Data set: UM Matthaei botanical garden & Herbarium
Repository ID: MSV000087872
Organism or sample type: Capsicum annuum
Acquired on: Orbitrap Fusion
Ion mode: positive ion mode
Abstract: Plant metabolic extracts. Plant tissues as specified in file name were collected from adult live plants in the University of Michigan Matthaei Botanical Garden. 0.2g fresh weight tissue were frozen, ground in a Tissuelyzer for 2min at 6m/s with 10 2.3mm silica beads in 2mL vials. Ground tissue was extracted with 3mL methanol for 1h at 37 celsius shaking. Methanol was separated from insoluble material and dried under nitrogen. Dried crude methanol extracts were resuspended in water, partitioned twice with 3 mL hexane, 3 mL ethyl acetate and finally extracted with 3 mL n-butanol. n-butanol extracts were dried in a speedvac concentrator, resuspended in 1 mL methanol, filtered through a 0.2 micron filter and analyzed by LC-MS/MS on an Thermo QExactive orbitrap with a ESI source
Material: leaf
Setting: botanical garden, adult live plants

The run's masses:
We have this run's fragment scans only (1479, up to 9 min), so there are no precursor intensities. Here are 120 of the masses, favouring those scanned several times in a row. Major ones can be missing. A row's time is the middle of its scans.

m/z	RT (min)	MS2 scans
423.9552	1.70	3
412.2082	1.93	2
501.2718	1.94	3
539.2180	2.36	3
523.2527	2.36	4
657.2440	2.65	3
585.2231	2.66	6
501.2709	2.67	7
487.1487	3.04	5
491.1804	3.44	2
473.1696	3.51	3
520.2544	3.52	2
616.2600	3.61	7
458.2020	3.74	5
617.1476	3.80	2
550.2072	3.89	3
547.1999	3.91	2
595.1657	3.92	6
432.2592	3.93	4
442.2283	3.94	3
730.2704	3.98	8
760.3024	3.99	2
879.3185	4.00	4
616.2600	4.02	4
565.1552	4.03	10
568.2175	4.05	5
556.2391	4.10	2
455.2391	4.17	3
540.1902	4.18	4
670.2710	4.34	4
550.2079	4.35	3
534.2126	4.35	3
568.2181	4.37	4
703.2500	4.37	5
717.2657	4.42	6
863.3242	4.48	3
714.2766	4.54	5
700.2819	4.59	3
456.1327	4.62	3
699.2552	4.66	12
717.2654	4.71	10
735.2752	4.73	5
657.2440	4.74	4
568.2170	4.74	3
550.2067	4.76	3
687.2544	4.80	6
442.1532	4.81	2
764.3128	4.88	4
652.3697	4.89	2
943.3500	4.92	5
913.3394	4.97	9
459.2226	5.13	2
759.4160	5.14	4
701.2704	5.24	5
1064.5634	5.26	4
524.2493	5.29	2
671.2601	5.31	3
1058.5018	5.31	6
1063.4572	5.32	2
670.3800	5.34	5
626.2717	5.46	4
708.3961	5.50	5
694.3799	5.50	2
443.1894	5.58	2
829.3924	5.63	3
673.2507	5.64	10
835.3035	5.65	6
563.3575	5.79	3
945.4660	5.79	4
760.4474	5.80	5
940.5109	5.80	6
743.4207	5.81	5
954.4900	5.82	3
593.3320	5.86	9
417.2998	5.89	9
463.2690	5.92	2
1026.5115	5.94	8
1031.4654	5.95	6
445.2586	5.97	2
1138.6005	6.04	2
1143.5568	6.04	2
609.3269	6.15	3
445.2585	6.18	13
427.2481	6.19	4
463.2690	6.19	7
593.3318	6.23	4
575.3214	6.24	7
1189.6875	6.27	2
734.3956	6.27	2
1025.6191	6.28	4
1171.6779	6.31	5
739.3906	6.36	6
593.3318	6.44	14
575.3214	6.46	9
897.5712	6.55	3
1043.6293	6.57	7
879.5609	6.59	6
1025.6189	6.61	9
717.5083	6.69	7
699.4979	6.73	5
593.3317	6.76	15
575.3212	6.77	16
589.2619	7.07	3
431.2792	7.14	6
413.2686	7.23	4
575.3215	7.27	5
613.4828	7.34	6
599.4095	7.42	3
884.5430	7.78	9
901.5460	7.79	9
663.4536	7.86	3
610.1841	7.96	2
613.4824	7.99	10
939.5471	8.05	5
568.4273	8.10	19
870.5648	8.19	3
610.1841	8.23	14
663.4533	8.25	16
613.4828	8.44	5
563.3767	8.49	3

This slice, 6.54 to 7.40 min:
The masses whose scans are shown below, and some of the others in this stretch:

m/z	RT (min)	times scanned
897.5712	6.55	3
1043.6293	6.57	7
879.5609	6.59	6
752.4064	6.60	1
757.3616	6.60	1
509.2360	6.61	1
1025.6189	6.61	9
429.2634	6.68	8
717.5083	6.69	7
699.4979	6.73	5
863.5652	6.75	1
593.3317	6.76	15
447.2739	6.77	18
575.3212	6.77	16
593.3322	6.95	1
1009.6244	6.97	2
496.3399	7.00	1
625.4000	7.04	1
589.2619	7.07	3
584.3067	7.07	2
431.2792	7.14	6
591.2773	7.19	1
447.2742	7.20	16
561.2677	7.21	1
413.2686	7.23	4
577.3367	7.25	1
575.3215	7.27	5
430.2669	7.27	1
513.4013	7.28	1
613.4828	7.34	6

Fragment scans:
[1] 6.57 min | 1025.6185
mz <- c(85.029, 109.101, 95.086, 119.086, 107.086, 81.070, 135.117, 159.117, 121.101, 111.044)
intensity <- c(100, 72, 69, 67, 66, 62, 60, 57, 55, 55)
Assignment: By mass alone: 159.117 C12H15+, 135.117 C10H15+, 121.101 C9H13+, 119.086 C9H11+, 111.044 C6H7O2+, 109.101 C8H13+, 107.086 C8H11+, 95.086 C7H11+, 81.070 C6H9+.

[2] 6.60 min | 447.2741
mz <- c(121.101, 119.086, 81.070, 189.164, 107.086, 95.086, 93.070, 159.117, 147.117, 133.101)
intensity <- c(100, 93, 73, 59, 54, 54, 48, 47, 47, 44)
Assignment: The ion is C26H39O6+. (p = 0.97).
Assigned peaks:
- m/z 81.070 C6H9+
- m/z 93.070 C7H9+
- m/z 95.086 C7H11+
- m/z 107.086 C8H11+
- m/z 119.086 C9H11+
- m/z 121.101 C9H13+
- m/z 133.101 C10H13+
- m/z 147.117 C11H15+
- m/z 159.117 C12H15+
- m/z 189.164 C14H21+

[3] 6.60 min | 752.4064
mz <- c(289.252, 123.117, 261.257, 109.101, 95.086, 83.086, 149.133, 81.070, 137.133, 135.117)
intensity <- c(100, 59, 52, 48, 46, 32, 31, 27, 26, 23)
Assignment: Candidate ion formulas, none certain: C48H54N3O5+ 0.10. By mass alone: 149.133 C11H17+, 137.133 C10H17+, 135.117 C10H15+, 123.117 C9H15+, 109.101 C8H13+, 95.086 C7H11+.

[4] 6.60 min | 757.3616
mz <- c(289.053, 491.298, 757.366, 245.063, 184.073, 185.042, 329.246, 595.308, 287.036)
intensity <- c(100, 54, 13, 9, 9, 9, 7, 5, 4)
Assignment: Best ion formula, uncertain: C35H58NaO16+. (p = 0.56).
Assigned peaks:
- m/z 185.042 C6H10NaO5+
- m/z 245.063 C8H14NaO7+
- m/z 289.053 C9H14NaO9+
- m/z 329.246 C20H34NaO2+
- m/z 491.298 C26H44NaO7+
- m/z 595.308 C29H48NaO11+
- m/z 757.366 precursor

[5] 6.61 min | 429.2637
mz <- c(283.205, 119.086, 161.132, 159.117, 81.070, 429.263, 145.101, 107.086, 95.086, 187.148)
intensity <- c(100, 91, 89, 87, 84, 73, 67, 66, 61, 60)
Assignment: The ion is C26H37O5+. (p = 0.99).
Assigned peaks:
- m/z 81.070 C6H9+
- m/z 95.086 C7H11+
- m/z 107.086 C8H11+
- m/z 119.086 C9H11+
- m/z 145.101 C11H13+
- m/z 159.117 C12H15+
- m/z 161.132 C12H17+
- m/z 187.148 C14H19+
- m/z 283.205 C20H27O+
- m/z 429.263 precursor

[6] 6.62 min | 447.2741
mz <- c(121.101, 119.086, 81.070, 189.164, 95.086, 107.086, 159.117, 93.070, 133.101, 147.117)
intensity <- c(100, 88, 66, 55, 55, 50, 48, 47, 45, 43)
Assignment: The ion is C26H39O6+. (p = 0.97).
Assigned peaks:
- m/z 81.070 C6H9+
- m/z 93.070 C7H9+
- m/z 95.086 C7H11+
- m/z 107.086 C8H11+
- m/z 119.086 C9H11+
- m/z 121.101 C9H13+
- m/z 133.101 C10H13+
- m/z 147.117 C11H15+
- m/z 159.117 C12H15+
- m/z 189.164 C14H21+

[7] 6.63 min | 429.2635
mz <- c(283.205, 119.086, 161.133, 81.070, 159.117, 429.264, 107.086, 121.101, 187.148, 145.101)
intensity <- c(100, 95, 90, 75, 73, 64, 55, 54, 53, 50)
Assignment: The ion is C26H37O5+. (p = 0.99).
Assigned peaks:
- m/z 81.070 C6H9+
- m/z 107.086 C8H11+
- m/z 119.086 C9H11+
- m/z 121.101 C9H13+
- m/z 145.101 C11H13+
- m/z 159.117 C12H15+
- m/z 161.133 C12H17+
- m/z 187.148 C14H19+
- m/z 283.205 C20H27O+
- m/z 429.264 precursor

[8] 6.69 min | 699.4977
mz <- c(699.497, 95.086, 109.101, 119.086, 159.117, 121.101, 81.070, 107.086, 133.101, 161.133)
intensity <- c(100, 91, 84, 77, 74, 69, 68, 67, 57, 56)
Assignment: Candidate ion formulas, none certain: C46H67O5+ 0.60; C39H72O8P+ 0.38. Top candidate: [M+H]+ of C46H66O5. If C46H67O5+: assigned product ions: 161.133 C12H17+, 159.117 C12H15+, 133.101 C10H13+, 121.101 C9H13+, 119.086 C9H11+, 109.101 C8H13+, 107.086 C8H11+, 95.086 C7H11+, 81.070 C6H9+.

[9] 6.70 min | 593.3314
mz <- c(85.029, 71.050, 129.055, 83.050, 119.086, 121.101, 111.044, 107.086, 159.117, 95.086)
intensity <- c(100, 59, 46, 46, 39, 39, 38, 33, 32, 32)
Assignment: Best ion formula, uncertain: C32H49O10+. (p = 0.89).
Assigned peaks:
- m/z 71.050 C4H7O+
- m/z 83.050 C5H7O+
- m/z 85.029 C4H5O2+
- m/z 95.086 C7H11+
- m/z 107.086 C8H11+
- m/z 111.044 C6H7O2+
- m/z 119.086 C9H11+
- m/z 121.101 C9H13+
- m/z 129.055 C6H9O3+
- m/z 159.117 C12H15+

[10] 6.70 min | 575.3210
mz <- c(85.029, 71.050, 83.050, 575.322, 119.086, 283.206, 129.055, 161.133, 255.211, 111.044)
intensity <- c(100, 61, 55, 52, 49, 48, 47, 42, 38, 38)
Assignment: Best ion formula, uncertain: C32H47O9+. (p = 0.81).
Assigned peaks:
- m/z 71.050 C4H7O+
- m/z 83.050 C5H7O+
- m/z 85.029 C4H5O2+
- m/z 111.044 C6H7O2+
- m/z 119.086 C9H11+
- m/z 129.055 C6H9O3+
- m/z 161.133 C12H17+
- m/z 255.211 C19H27+
- m/z 283.206 C20H27O+
- m/z 575.322 precursor

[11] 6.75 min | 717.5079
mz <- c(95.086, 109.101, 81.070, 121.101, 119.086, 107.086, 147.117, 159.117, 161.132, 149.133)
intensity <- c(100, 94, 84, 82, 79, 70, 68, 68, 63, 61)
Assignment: By mass alone: 161.132 C12H17+, 159.117 C12H15+, 149.133 C11H17+, 147.117 C11H15+, 121.101 C9H13+, 119.086 C9H11+, 109.101 C8H13+, 107.086 C8H11+, 95.086 C7H11+.

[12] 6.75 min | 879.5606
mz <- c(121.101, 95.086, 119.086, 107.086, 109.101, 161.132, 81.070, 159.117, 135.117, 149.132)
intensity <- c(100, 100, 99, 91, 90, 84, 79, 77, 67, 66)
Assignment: By mass alone: 161.132 C12H17+, 159.117 C12H15+, 149.132 C11H17+, 135.117 C10H15+, 121.101 C9H13+, 119.086 C9H11+, 109.101 C8H13+, 107.086 C8H11+, 95.086 C7H11+.

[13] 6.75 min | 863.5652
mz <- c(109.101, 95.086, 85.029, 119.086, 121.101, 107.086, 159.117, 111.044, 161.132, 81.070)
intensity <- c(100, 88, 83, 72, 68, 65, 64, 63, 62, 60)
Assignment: By mass alone: 161.132 C12H17+, 159.117 C12H15+, 121.101 C9H13+, 119.086 C9H11+, 111.044 C6H7O2+, 109.101 C8H13+, 107.086 C8H11+, 95.086 C7H11+, 81.070 C6H9+.

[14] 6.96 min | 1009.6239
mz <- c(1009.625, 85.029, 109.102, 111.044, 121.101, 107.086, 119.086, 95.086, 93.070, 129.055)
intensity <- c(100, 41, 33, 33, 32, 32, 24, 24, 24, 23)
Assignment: Best ion formula, uncertain: C58H89O14+. (p = 0.51).
Assigned peaks:
- m/z 85.029 C4H5O2+
- m/z 93.070 C7H9+
- m/z 95.086 C7H11+
- m/z 107.086 C8H11+
- m/z 109.102 C8H13+
- m/z 111.044 C6H7O2+
- m/z 119.086 C9H11+
- m/z 121.101 C9H13+
- m/z 129.055 C6H9O3+
- m/z 1009.625 precursor

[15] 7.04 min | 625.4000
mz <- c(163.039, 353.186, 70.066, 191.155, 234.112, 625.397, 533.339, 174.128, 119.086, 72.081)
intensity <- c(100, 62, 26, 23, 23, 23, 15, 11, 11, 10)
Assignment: By mass alone: 119.086 C9H11+.

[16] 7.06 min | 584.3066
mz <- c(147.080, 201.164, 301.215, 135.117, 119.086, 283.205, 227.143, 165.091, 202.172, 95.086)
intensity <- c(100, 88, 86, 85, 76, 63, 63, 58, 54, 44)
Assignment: Best ion formula, uncertain: C29H46NO11+. A better scan would help confirm this. (p = 0.75).
Assigned peaks:
- m/z 95.086 C7H11+
- m/z 119.086 C9H11+
- m/z 135.117 C10H15+
- m/z 147.080 C10H11O+
- m/z 165.091 C10H13O2+
- m/z 201.164 C15H21+
- m/z 202.172 C15H22+•
- m/z 227.143 C16H19O+
- m/z 283.205 C20H27O+
- m/z 301.215 C20H29O2+

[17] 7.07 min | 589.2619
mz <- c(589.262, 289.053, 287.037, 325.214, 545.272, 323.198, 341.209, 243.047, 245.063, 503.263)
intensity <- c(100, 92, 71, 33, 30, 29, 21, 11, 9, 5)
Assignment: C29H42NaO11+; most likely C29H42O11 as [M+Na]+. No structure assigned. (p = 0.99).
Assigned peaks:
- m/z 243.047 C8H12NaO7+
- m/z 245.063 C8H14NaO7+
- m/z 287.037 C9H12NaO9+
- m/z 289.053 C9H14NaO9+
- m/z 323.198 C20H28NaO2+
- m/z 325.214 C20H30NaO2+
- m/z 341.209 C20H30NaO3+
- m/z 545.272 C28H42NaO9+ (loss of CO2)
- m/z 589.262 precursor

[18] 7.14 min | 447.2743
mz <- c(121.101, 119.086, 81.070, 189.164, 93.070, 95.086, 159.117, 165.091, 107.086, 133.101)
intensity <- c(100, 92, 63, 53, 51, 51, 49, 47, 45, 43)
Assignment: The ion is C26H39O6+. (p = 0.97).
Assigned peaks:
- m/z 81.070 C6H9+
- m/z 93.070 C7H9+
- m/z 95.086 C7H11+
- m/z 107.086 C8H11+
- m/z 119.086 C9H11+
- m/z 121.101 C9H13+
- m/z 133.101 C10H13+
- m/z 159.117 C12H15+
- m/z 165.091 C10H13O2+
- m/z 189.164 C14H21+

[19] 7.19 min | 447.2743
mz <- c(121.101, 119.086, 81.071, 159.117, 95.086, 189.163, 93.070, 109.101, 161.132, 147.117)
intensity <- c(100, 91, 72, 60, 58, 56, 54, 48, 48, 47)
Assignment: The ion is C26H39O6+. (p = 0.97). Class: Prenol lipids.
Assigned peaks:
- m/z 81.071 C6H9+
- m/z 93.070 C7H9+
- m/z 95.086 C7H11+
- m/z 109.101 C8H13+
- m/z 119.086 C9H11+
- m/z 121.101 C9H13+
- m/z 147.117 C11H15+
- m/z 159.117 C12H15+
- m/z 161.132 C12H17+
- m/z 189.163 C14H21+

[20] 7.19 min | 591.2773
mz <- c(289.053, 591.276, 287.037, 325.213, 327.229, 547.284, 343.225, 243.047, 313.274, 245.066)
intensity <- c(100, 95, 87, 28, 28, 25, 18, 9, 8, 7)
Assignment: C29H44NaO11+; most likely C29H44O11 as [M+Na]+. No structure assigned. (p = 0.95).
Assigned peaks:
- m/z 243.047 C8H12NaO7+
- m/z 245.066 C10H13O7+
- m/z 287.037 C9H12NaO9+
- m/z 289.053 C9H14NaO9+
- m/z 313.274 C19H37O3+
- m/z 325.213 C20H30NaO2+
- m/z 327.229 C20H32NaO2+
- m/z 343.225 C20H32NaO3+
- m/z 591.276 precursor

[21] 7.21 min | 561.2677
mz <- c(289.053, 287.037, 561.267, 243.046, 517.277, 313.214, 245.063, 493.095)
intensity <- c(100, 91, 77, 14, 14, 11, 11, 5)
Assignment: Best ion formula, uncertain: C28H42NaO10+. Another ion of the same compound would help confirm this. (p = 0.50).
Assigned peaks:
- m/z 245.063 C8H14NaO7+
- m/z 287.037 C9H12NaO9+
- m/z 289.053 C9H14NaO9+
- m/z 313.214 C19H30NaO2+
- m/z 517.277 C27H42NaO8+ (loss of CO2)
- m/z 561.267 precursor

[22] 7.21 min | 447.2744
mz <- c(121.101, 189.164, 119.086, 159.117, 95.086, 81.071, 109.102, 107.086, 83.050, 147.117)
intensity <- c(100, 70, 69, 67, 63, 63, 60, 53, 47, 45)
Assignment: The ion is C26H39O6+. (p = 0.97).
Assigned peaks:
- m/z 81.071 C6H9+
- m/z 83.050 C5H7O+
- m/z 95.086 C7H11+
- m/z 107.086 C8H11+
- m/z 109.102 C8H13+
- m/z 119.086 C9H11+
- m/z 121.101 C9H13+
- m/z 147.117 C11H15+
- m/z 159.117 C12H15+
- m/z 189.164 C14H21+

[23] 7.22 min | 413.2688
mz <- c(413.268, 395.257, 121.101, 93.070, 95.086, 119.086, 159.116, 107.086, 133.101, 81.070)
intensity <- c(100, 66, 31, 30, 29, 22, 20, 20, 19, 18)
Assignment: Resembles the [M+H]+ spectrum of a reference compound (CC1(C(=O)O)CCC2(C)CCC3(C)C(=C2C1)CC(=O)C1C2(C)CCC(=O)C(C)(C)C2CCC13C, m/z 469.3312); the precursor differs by -C4H8. (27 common, 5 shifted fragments) That gives C26H36O4 ([M+H]+). The scaffold is a hypothesis.
Assigned peaks:
- m/z 81.070 C6H9+
- m/z 93.070 C7H9+
- m/z 95.086 C7H11+
- m/z 107.086 C8H11+
- m/z 119.086 C9H11+
- m/z 121.101 C9H13+
- m/z 133.101 C10H13+
- m/z 159.116 C12H15+
- m/z 395.257 C26H35O3+ (loss of H2O)
- m/z 413.268 precursor

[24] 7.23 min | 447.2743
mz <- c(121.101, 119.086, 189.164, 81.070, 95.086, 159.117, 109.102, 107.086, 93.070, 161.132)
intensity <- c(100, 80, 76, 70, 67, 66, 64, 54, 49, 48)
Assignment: The ion is C26H39O6+. (p = 0.97). Class: Prenol lipids.
Assigned peaks:
- m/z 81.070 C6H9+
- m/z 93.070 C7H9+
- m/z 95.086 C7H11+
- m/z 107.086 C8H11+
- m/z 109.102 C8H13+
- m/z 119.086 C9H11+
- m/z 121.101 C9H13+
- m/z 159.117 C12H15+
- m/z 161.132 C12H17+
- m/z 189.164 C14H21+

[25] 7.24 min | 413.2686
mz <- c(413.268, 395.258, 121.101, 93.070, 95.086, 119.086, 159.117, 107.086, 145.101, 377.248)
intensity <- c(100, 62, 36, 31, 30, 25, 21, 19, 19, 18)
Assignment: The ion is C26H37O4+. (p = 0.99).
Assigned peaks:
- m/z 93.070 C7H9+
- m/z 95.086 C7H11+
- m/z 107.086 C8H11+
- m/z 119.086 C9H11+
- m/z 121.101 C9H13+
- m/z 145.101 C11H13+
- m/z 159.117 C12H15+
- m/z 377.248 C26H33O2+ (loss of 2 H2O)
- m/z 395.258 C26H35O3+ (loss of H2O)
- m/z 413.268 precursor

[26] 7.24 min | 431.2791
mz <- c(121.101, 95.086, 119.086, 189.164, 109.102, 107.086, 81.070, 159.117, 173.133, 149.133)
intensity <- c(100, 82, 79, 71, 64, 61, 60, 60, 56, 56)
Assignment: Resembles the [M+H-H2O]+ spectrum of terpestacin (CC1=CCC2(C)C(=O)C(O)=C(C(C)CO)C2CC=C(C)C(O)CCC(C)=CCC1, m/z 385.2737); the precursor differs by +CH2O2. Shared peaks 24, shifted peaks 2. Ion formula C26H39O5+. Treat the relationship as a lead only.
Assigned peaks:
- m/z 81.070 C6H9+
- m/z 95.086 C7H11+
- m/z 107.086 C8H11+
- m/z 109.102 C8H13+
- m/z 119.086 C9H11+
- m/z 121.101 C9H13+
- m/z 149.133 C11H17+
- m/z 159.117 C12H15+
- m/z 173.133 C13H17+
- m/z 189.164 C14H21+

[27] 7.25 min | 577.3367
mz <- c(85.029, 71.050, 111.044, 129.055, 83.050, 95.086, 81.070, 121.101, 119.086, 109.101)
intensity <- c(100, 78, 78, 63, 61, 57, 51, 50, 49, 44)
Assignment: The ion is C32H49O9+. (p = 0.98).
Assigned peaks:
- m/z 71.050 C4H7O+
- m/z 81.070 C6H9+
- m/z 83.050 C5H7O+
- m/z 85.029 C4H5O2+
- m/z 95.086 C7H11+
- m/z 109.101 C8H13+
- m/z 111.044 C6H7O2+
- m/z 119.086 C9H11+
- m/z 121.101 C9H13+
- m/z 129.055 C6H9O3+

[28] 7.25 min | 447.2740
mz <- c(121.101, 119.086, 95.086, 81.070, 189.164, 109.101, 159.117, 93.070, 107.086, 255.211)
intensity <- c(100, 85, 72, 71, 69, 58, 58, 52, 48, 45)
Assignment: The ion is C26H39O6+. (p = 0.97). Class: Prenol lipids.
Assigned peaks:
- m/z 81.070 C6H9+
- m/z 93.070 C7H9+
- m/z 95.086 C7H11+
- m/z 107.086 C8H11+
- m/z 109.101 C8H13+
- m/z 119.086 C9H11+
- m/z 121.101 C9H13+
- m/z 159.117 C12H15+
- m/z 189.164 C14H21+
- m/z 255.211 C19H27+

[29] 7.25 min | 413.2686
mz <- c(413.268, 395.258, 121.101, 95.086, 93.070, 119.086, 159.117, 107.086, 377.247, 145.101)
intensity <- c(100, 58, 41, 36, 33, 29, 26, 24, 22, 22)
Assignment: The ion is C26H37O4+. (p = 0.99).
Assigned peaks:
- m/z 93.070 C7H9+
- m/z 95.086 C7H11+
- m/z 107.086 C8H11+
- m/z 119.086 C9H11+
- m/z 121.101 C9H13+
- m/z 145.101 C11H13+
- m/z 159.117 C12H15+
- m/z 377.247 C26H33O2+ (loss of 2 H2O)
- m/z 395.258 C26H35O3+ (loss of H2O)
- m/z 413.268 precursor

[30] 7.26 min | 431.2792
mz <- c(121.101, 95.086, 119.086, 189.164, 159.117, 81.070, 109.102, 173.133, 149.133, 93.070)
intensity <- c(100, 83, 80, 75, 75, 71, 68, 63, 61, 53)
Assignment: The ion is C26H39O5+. (p = 0.98).
Assigned peaks:
- m/z 81.070 C6H9+
- m/z 93.070 C7H9+
- m/z 95.086 C7H11+
- m/z 109.102 C8H13+
- m/z 119.086 C9H11+
- m/z 121.101 C9H13+
- m/z 149.133 C11H17+
- m/z 159.117 C12H15+
- m/z 173.133 C13H17+
- m/z 189.164 C14H21+

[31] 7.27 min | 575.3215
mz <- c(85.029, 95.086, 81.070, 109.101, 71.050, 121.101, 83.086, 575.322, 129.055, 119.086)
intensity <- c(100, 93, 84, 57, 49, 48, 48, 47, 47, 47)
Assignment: Best ion formula, uncertain: C32H47O9+. (p = 0.76).
Assigned peaks:
- m/z 71.050 C4H7O+
- m/z 81.070 C6H9+
- m/z 83.086 C6H11+
- m/z 85.029 C4H5O2+
- m/z 95.086 C7H11+
- m/z 109.101 C8H13+
- m/z 119.086 C9H11+
- m/z 121.101 C9H13+
- m/z 129.055 C6H9O3+
- m/z 575.322 precursor

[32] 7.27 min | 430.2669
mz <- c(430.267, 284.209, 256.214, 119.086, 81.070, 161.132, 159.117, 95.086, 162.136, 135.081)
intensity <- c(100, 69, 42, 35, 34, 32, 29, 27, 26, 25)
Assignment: The ion is C26H37O5+. The selected precursor is its M+1 isotope peak. (p = 0.94)

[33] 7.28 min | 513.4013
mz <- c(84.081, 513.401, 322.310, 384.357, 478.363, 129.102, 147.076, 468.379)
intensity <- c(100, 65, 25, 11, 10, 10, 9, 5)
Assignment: C27H53N4O5+; most likely C27H52N4O5 as [M+H]+. No structure assigned. (p = 1.00). Class: Carboxylic acids and derivatives.
Assigned peaks:
- m/z 84.081 C5H10N+
- m/z 129.102 C6H13N2O+
- m/z 147.076 C5H11N2O3+
- m/z 322.310 C21H40NO+
- m/z 468.379 C26H50N3O4+ (loss of CH3NO)
- m/z 478.363 C27H48N3O4+ (loss of H2O + NH3)
- m/z 513.401 precursor
Chance of each structure for C27H52N4O5 [M+H]+:
- CCCCCCCCCCCCCCCC(=O)NCCCCC(N)C(=O)NC(CCC(N)=O)C(=O)O (in silico) (11%)
- other (89%)

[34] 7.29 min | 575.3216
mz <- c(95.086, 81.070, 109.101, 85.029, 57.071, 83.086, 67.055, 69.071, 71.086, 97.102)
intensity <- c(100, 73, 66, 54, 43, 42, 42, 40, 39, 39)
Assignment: Best ion formula, uncertain: C32H47O9+. (p = 0.76).
Assigned peaks:
- m/z 57.071 C4H9+
- m/z 67.055 C5H7+
- m/z 69.071 C5H9+
- m/z 71.086 C5H11+
- m/z 81.070 C6H9+
- m/z 83.086 C6H11+
- m/z 85.029 C4H5O2+
- m/z 95.086 C7H11+
- m/z 97.102 C7H13+
- m/z 109.101 C8H13+

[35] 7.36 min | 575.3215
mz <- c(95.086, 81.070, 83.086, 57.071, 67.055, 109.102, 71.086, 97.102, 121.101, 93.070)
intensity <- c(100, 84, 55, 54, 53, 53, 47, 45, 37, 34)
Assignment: Best ion formula, uncertain: C32H47O9+. (p = 0.76).
Assigned peaks:
- m/z 57.071 C4H9+
- m/z 67.055 C5H7+
- m/z 71.086 C5H11+
- m/z 81.070 C6H9+
- m/z 83.086 C6H11+
- m/z 93.070 C7H9+
- m/z 95.086 C7H11+
- m/z 97.102 C7H13+
- m/z 109.102 C8H13+
- m/z 121.101 C9H13+

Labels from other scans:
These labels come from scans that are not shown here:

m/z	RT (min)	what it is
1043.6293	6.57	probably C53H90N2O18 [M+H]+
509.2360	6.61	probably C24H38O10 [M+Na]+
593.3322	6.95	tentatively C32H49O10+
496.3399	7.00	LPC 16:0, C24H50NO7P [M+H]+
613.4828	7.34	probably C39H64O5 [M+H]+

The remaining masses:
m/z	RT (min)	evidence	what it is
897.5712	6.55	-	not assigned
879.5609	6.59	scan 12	not assigned
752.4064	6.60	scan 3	not assigned
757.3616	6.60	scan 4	tentatively C35H58NaO16+
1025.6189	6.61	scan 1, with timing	probably [M+H-H2O]+ of the molecule that gives 1043.6293 (C53H90N2O18)
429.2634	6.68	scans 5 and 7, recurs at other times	C26H37O5+ (perhaps background, or a peak's tail)
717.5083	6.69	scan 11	not assigned
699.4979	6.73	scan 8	not assigned
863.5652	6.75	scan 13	not assigned
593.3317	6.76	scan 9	tentatively C32H49O10+
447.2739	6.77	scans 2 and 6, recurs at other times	C26H39O6+ (perhaps background, or a peak's tail)
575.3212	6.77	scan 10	tentatively C32H47O9+
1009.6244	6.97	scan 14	tentatively C58H89O14+
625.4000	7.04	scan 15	not assigned
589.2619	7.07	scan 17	probably C29H42O11 [M+Na]+
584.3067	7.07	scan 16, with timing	probably [M+NH4]+ of the molecule that gives 589.2619 (C29H42O11)
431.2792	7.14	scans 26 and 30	C26H39O5+
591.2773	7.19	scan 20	probably C29H44O11 [M+Na]+
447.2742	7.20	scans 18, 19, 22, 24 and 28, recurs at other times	C26H39O6+ (perhaps background, or a peak's tail)
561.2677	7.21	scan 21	tentatively C28H42NaO10+
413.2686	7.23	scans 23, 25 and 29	probably C26H36O4 [M+H]+
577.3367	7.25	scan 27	C32H49O9+
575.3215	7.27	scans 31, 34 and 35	tentatively C32H47O9+
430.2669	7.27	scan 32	perhaps an isotope peak of C26H37O5+
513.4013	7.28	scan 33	probably C27H52N4O5 [M+H]+

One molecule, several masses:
- At 6.57 min, 2 masses probably come from one molecule, C53H90N2O18: 1043.6293 [M+H]+ and 1025.6189 [M+H-H2O]+.
- At 7.07 min, 2 masses probably come from one molecule, C29H42O11: 589.2619 [M+Na]+ and 584.3067 [M+NH4]+.